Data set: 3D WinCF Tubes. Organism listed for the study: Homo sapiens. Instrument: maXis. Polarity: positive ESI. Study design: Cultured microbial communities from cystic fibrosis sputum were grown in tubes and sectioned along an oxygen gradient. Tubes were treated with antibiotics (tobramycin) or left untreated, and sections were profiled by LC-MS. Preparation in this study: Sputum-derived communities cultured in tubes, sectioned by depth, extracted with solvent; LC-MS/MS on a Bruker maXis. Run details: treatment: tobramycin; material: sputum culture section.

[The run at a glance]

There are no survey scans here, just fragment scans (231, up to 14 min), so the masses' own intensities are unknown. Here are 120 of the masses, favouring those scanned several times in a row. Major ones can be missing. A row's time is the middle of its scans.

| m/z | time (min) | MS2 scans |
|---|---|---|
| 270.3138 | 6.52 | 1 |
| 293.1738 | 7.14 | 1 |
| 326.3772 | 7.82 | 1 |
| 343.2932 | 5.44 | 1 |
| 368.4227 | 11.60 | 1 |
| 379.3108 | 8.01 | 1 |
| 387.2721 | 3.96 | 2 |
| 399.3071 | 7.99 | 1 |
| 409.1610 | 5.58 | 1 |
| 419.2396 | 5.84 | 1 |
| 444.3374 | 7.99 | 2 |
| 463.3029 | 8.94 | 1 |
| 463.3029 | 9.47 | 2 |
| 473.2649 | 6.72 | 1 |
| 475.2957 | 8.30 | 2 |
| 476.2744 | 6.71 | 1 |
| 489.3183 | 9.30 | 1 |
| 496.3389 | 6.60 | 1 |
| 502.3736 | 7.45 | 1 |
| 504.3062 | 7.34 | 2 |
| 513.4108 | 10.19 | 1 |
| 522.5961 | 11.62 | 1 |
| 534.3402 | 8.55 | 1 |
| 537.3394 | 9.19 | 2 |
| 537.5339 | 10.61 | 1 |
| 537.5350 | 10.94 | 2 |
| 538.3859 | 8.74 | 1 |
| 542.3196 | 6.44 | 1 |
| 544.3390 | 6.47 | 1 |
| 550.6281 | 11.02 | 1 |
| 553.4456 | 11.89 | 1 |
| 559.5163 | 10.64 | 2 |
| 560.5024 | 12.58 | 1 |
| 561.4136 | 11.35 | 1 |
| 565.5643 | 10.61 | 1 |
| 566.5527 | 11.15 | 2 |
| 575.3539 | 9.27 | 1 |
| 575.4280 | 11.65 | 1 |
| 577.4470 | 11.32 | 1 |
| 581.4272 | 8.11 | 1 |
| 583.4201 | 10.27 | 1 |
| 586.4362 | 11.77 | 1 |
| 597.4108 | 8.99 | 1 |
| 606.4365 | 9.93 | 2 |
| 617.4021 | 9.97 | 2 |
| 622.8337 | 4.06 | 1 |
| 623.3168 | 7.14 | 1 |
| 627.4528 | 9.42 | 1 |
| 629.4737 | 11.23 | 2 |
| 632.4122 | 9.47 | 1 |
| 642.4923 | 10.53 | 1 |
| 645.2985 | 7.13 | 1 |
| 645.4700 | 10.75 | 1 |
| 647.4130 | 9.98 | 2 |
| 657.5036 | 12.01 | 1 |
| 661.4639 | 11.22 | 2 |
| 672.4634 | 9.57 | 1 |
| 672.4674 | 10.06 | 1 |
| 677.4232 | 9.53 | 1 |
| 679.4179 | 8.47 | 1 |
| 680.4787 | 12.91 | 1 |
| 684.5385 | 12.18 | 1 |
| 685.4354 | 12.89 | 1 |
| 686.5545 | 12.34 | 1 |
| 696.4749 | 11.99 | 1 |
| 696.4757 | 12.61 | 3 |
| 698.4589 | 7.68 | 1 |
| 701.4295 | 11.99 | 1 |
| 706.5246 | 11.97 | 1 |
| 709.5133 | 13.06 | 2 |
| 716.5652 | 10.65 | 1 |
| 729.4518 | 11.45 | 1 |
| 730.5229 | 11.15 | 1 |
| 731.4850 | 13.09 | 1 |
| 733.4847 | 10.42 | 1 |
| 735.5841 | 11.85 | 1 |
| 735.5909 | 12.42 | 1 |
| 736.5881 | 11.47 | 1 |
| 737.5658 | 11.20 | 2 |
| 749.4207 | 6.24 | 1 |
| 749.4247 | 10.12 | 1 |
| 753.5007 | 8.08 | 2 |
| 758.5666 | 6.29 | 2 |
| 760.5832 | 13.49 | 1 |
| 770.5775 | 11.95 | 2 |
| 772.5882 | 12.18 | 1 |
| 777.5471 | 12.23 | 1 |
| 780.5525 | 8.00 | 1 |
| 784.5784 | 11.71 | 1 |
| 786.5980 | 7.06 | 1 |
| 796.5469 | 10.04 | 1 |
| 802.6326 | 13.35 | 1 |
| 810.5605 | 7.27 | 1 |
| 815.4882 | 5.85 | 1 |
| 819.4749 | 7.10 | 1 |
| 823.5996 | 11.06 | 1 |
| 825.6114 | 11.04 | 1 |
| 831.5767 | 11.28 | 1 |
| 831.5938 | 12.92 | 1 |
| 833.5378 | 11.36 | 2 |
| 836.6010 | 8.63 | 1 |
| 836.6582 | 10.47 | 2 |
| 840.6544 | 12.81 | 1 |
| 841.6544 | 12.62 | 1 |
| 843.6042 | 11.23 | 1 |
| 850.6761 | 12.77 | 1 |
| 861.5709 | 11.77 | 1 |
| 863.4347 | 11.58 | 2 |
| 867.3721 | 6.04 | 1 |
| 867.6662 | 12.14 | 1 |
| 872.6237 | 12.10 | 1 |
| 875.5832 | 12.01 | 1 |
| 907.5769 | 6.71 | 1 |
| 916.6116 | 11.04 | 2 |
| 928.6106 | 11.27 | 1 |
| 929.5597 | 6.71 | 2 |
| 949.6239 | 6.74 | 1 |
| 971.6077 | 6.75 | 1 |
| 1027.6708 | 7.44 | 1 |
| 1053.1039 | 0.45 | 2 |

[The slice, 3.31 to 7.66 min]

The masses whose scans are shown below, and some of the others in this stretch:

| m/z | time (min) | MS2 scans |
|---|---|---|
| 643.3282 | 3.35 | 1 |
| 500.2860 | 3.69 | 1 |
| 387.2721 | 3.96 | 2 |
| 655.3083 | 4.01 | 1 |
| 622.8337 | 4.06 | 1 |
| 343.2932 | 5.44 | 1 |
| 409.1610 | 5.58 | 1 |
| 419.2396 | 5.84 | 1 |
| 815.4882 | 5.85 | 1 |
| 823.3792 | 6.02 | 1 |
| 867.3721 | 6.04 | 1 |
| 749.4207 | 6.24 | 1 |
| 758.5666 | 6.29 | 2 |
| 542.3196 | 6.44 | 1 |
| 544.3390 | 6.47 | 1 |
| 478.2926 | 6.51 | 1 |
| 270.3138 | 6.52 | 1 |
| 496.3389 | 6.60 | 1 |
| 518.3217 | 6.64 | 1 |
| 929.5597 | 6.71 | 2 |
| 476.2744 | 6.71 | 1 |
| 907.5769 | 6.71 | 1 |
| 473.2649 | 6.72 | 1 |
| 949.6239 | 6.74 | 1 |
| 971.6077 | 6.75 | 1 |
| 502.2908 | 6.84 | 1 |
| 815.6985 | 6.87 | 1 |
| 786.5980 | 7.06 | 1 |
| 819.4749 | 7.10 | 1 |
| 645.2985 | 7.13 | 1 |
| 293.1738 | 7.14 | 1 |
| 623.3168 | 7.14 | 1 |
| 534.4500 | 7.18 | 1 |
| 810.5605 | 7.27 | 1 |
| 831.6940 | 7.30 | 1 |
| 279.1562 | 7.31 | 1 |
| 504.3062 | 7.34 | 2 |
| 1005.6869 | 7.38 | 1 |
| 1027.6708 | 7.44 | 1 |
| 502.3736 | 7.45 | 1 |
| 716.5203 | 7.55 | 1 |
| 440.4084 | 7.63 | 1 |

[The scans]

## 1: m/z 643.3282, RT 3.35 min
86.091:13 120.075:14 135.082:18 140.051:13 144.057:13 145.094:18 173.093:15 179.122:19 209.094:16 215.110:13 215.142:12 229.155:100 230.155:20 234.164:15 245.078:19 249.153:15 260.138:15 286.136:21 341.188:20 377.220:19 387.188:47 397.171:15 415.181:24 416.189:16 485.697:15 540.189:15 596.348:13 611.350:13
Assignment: Ion C28H47N6O11+, likely [M+H]+ of C28H46N6O11; structure open. (p = 0.86). Class: Polypeptides. This scan alone may not settle the call.
Assigned peaks: 415.181 C17H27N4O8+; 377.220 C19H29N4O4+; 260.138 C14H18N3O2+; 249.153 C9H21N4O4+; 230.155 C15H20NO+; 229.155 C11H21N2O3+; 215.142 C15H19O+; 120.075 C3H10N3O2+

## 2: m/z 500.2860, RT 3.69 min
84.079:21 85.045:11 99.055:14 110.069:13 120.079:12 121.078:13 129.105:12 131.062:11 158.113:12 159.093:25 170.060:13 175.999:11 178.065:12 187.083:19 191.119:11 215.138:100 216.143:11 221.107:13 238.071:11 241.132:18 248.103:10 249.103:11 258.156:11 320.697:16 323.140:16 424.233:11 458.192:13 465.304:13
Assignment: Small ions: 99.055 C4H7N2O+.

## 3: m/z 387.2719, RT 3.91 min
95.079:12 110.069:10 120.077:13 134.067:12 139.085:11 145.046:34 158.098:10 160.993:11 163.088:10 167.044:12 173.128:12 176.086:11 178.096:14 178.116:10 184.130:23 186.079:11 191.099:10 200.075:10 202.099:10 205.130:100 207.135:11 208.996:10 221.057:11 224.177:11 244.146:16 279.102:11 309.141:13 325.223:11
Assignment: Tentative composition C20H36N4NaO2+. This scan alone may not settle the call. (p = 0.89).
Assigned peaks: 325.223 C19H30N2NaO+; 205.130 C10H18N2NaO+; 184.130 C8H19NNaO2+; 178.096 C9H12N3O+; 134.067 C5H9N3Na+; 110.069 C3H9N3Na+

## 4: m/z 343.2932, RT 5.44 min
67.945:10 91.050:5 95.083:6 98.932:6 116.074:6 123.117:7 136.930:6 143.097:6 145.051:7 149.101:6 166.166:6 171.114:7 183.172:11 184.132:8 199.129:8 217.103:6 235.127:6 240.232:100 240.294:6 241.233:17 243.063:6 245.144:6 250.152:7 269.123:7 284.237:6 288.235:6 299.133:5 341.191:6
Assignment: Tentative composition C19H39N2O3+. (p = 0.69).
Assigned peaks: 240.232 C15H30NO+; 184.132 C10H18NO2+; 171.114 C8H15N2O2+; 123.117 C9H15+; 91.050 C2H7N2O2+

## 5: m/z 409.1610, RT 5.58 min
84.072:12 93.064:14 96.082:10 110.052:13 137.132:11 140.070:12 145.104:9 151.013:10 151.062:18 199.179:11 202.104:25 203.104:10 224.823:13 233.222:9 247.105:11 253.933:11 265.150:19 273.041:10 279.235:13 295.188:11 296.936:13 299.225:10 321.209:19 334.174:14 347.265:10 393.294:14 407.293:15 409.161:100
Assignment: Tentative composition C22H26NaO6+. This scan alone may not settle the call. Some main peaks are unassigned, so the spectrum may be mixed.

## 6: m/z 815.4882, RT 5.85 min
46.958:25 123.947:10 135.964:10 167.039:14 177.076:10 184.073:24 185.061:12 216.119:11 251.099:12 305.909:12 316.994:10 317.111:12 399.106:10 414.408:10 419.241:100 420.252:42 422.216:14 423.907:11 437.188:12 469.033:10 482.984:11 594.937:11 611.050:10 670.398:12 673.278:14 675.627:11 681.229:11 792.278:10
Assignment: Tentative composition C44H72NaO12+. This scan alone may not settle the call. (p = 0.78).
Assigned peaks: 185.061 C12H9O2+; 177.076 C7H13O5+

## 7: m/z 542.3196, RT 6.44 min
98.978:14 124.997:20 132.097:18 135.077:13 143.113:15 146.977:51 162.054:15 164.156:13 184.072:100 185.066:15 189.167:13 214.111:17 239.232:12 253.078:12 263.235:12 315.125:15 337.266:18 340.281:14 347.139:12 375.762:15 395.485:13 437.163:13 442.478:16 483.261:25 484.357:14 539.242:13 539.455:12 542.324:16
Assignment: Tentative composition C28H49NO7P+. This scan alone may not settle the call.

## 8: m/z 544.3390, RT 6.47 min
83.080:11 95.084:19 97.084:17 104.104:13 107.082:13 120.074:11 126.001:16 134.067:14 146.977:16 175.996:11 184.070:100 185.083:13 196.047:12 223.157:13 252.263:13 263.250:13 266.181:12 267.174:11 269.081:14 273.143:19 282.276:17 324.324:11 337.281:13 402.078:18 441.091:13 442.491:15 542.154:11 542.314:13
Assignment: Composition C28H51NO7P+; not identified further. This scan alone may not settle the call.

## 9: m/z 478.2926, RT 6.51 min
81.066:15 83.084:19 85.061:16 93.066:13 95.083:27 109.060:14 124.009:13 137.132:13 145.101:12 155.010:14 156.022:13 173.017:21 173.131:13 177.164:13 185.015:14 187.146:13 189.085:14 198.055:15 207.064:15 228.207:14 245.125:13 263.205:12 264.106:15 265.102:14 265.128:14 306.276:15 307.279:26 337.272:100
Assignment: Tentative composition C23H45NO7P+.

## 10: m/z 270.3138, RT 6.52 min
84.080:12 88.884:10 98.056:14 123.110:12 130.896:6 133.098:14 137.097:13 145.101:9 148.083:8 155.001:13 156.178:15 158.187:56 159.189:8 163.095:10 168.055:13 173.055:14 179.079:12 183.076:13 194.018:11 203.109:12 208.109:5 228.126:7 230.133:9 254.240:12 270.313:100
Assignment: Composition C18H40N+; not identified further. This scan alone may not settle the call. Some main peaks are unassigned, so the spectrum may be mixed.

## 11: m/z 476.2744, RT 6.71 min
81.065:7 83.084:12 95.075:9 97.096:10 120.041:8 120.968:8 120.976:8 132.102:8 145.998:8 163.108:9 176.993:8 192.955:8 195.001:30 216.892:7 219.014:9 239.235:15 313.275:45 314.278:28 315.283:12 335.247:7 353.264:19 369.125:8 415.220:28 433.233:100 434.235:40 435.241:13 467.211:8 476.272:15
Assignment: A weak lead: LPE 16:0, C21H44NO7P, [M+Na]+. (p = 0.50).
Assigned peaks: 476.272 C21H44NNaO7P+ (precursor); 433.233 C19H39NaO7P+; 415.220 C19H37NaO6P+; 353.264 C19H38NaO4+; 313.275 C19H37O3+; 239.235 C16H31O+; 195.001 C3H9NaO6P+; 163.108 C9H16NaO+; 145.998 C2H6NNaO3P+; 132.102 C6H14NO2+; 120.968 C2H2O4P+

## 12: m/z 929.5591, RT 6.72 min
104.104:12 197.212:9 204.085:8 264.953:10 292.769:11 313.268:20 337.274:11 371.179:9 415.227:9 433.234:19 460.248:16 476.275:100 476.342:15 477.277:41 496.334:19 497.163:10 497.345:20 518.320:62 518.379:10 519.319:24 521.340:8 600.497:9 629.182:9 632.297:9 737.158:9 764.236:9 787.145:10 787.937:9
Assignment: Comes out with scan 11, and together they fit one molecule, C21H44NO7P, as [M+Na]+ there and [2M+Na]+ here. That would make the ion C42H88N2NaO14P2+.

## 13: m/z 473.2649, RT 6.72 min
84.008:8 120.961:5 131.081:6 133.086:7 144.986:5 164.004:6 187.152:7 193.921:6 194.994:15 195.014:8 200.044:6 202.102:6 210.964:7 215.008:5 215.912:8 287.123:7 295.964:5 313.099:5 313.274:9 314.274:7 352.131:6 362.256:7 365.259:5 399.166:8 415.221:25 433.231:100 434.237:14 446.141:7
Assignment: Tentative composition C22H43NaO7P+. This ion alone may not settle the call. (p = 0.72).
Assigned peaks: 313.274 C19H37O3+; 287.123 C10H24O7P+; 215.008 C6H9NaO5P+; 133.086 C6H13O3+

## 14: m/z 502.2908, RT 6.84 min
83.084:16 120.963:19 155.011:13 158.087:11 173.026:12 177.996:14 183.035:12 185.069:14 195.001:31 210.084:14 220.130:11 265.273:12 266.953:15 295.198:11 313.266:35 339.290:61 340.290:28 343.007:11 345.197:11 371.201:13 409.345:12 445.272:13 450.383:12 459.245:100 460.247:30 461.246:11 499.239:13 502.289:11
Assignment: Probably LPE 18:1, C23H46NO7P, as [M+Na]+. (p = 0.75).
Assigned peaks: 502.289 C23H46NNaO7P+ (precursor); 459.245 C21H41NaO7P+; 445.272 C23H42O6P+; 339.290 C21H39O3+; 220.130 C11H19NNaO2+; 195.001 C3H9NaO6P+

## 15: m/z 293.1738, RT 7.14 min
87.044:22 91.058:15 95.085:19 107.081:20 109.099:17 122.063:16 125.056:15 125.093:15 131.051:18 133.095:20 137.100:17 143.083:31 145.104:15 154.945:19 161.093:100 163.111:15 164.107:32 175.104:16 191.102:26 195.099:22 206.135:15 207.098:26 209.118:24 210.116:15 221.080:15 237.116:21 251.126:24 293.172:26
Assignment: Precursor loses C3H6 to 251.126. Small ions: 95.085 C7H11+, 87.044 C4H7O2+.

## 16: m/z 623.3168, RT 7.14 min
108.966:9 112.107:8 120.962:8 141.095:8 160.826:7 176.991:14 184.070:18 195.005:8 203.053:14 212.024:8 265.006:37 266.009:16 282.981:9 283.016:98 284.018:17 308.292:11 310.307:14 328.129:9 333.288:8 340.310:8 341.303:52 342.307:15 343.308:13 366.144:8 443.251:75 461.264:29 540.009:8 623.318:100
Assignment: A weak lead: LPI 18:0, C27H53O12P, [M+Na]+. (p = 0.58).
Assigned peaks: 623.318 C27H53NaO12P+ (precursor); 443.251 C21H41NaO6P+; 341.303 C21H41O3+; 282.981 C5H9NaO10P+; 265.006 C6H11NaO8P+; 176.991 C3H7NaO5P+

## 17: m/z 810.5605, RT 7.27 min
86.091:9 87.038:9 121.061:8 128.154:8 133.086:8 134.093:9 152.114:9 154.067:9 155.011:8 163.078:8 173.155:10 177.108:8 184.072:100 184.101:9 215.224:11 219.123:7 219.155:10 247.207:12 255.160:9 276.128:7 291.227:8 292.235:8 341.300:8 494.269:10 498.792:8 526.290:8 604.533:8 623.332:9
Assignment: Tentative composition C45H81NO9P+. (p = 0.59).
Assigned peaks: 526.290 C27H45NO7P+; 247.207 C17H27O+; 219.123 C10H19O5+

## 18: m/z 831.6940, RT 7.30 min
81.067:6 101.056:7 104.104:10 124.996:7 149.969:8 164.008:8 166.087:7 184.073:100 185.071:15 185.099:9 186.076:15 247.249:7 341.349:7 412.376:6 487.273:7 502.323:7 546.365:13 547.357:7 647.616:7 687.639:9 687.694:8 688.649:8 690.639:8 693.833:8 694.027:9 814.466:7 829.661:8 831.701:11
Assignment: Ion C47H96N2O7P+, likely [M+H]+ of C47H95N2O7P; structure open. (p = 0.75). Class: Glycerophospholipids.
Assigned peaks: 831.701 C47H96N2O7P+ (precursor); 690.639 C44H84NO4+; 412.376 C25H50NO3+; 341.349 C21H45N2O+; 166.087 C9H12NO2+; 124.996 C4HN2O3+

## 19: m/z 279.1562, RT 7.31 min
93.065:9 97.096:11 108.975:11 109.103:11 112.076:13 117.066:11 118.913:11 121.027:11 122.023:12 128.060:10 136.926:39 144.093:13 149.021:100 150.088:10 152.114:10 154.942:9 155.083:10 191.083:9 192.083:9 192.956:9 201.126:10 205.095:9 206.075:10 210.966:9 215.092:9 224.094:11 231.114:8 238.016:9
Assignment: Composition C16H23O4+; not identified further. This scan alone may not settle the call. Some main peaks are unassigned, so the spectrum may be mixed.

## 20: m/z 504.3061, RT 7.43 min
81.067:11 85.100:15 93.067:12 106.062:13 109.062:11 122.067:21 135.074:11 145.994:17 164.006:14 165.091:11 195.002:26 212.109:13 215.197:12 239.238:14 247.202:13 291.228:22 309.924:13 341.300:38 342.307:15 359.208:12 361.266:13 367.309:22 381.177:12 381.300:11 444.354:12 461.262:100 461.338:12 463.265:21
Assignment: Probably LPE 18:0, C23H48NO7P, as [M+Na]+. (p = 0.75).
Assigned peaks: 461.262 C21H43NaO7P+; 291.228 C17H32NaO2+; 247.202 C15H28NaO+; 195.002 C3H9NaO6P+; 165.091 C10H13O2+; 109.062 C5H10NaO+; 106.062 C5H9NNa+; 85.100 C6H13+

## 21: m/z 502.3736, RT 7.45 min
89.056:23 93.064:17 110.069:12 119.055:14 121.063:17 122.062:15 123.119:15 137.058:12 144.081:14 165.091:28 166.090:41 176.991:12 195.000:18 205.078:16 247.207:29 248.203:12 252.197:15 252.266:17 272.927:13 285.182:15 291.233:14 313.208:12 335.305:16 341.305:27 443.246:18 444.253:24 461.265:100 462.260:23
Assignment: Small ions: 144.081 C10H10N+.

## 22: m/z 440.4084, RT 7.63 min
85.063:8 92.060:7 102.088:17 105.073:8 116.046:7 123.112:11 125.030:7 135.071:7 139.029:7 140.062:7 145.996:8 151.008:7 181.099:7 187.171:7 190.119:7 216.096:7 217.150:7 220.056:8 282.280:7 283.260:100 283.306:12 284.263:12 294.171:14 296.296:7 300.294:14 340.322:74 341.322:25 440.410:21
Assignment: Tentative composition C27H54NO3+. Some main peaks are unassigned, so the spectrum may be mixed.

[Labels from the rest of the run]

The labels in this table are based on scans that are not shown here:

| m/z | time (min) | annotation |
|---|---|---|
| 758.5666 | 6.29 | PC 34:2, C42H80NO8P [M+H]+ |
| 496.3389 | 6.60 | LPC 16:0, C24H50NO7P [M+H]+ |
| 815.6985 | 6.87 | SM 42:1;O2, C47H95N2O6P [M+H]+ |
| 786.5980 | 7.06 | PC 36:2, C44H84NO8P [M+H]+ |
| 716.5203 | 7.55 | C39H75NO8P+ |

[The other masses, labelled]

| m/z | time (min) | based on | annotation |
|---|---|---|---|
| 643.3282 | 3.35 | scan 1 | probably C28H46N6O11 [M+H]+ |
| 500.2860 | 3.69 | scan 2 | unknown |
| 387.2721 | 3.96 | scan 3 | tentatively C20H36N4NaO2+ |
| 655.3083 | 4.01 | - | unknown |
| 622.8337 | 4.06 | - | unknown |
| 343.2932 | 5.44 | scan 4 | tentatively C19H39N2O3+ |
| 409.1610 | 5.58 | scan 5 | tentatively C22H26NaO6+ (the spectrum may be mixed) |
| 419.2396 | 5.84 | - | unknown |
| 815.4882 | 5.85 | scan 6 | tentatively C44H72NaO12+ |
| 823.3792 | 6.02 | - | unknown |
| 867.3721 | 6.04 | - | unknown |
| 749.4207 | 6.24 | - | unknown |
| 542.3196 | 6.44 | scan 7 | tentatively C28H49NO7P+ |
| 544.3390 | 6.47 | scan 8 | probably C28H51NO7P+ |
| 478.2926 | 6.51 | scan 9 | tentatively C23H45NO7P+ |
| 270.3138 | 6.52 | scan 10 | probably C18H40N+ (the spectrum may be mixed) |
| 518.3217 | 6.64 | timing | probably [M+Na]+ of the molecule that gives 496.3389 (LPC 16:0) |
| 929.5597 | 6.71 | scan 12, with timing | probably [2M+Na]+ of the molecule that gives 476.2744 (tentatively LPE 16:0) |
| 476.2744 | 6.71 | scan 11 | tentatively LPE 16:0, C21H44NO7P [M+Na]+ |
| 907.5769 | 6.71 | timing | probably [2M+H]+ of the molecule that gives 476.2744 (tentatively LPE 16:0) |
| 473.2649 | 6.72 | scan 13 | tentatively C22H43NaO7P+ |
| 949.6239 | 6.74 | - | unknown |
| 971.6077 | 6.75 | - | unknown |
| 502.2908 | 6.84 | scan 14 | likely LPE 18:1, C23H46NO7P [M+Na]+ |
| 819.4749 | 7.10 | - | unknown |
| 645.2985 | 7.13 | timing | probably [M+2Na-H]+ of the molecule that gives 623.3168 (tentatively LPI 18:0) |
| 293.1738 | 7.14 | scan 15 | unknown |
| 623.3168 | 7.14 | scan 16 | tentatively LPI 18:0, C27H53O12P [M+Na]+ |
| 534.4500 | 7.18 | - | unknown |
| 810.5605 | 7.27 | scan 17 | tentatively C45H81NO9P+ |
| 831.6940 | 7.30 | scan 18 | probably C47H95N2O7P [M+H]+ |
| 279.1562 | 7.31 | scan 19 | probably C16H23O4+ (the spectrum may be mixed) |
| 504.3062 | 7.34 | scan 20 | likely LPE 18:0, C23H48NO7P [M+Na]+ |
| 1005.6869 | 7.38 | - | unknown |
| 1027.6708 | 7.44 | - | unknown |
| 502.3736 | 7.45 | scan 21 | unknown |
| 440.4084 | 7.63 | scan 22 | tentatively C27H54NO3+ (the spectrum may be mixed) |

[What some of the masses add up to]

- At 6.60 min, 2 masses probably come from one molecule, LPC 16:0 (C24H50NO7P): 496.3389 [M+H]+ and 518.3217 [M+Na]+.
- At 6.71 min, 3 masses probably come from one molecule, tentatively LPE 16:0 (C21H44NO7P): 476.2744 [M+Na]+, 907.5769 [2M+H]+ and 929.5597 [2M+Na]+.
- At 7.14 min, 2 masses probably come from one molecule, tentatively LPI 18:0 (C27H53O12P): 623.3168 [M+Na]+ and 645.2985 [M+2Na-H]+.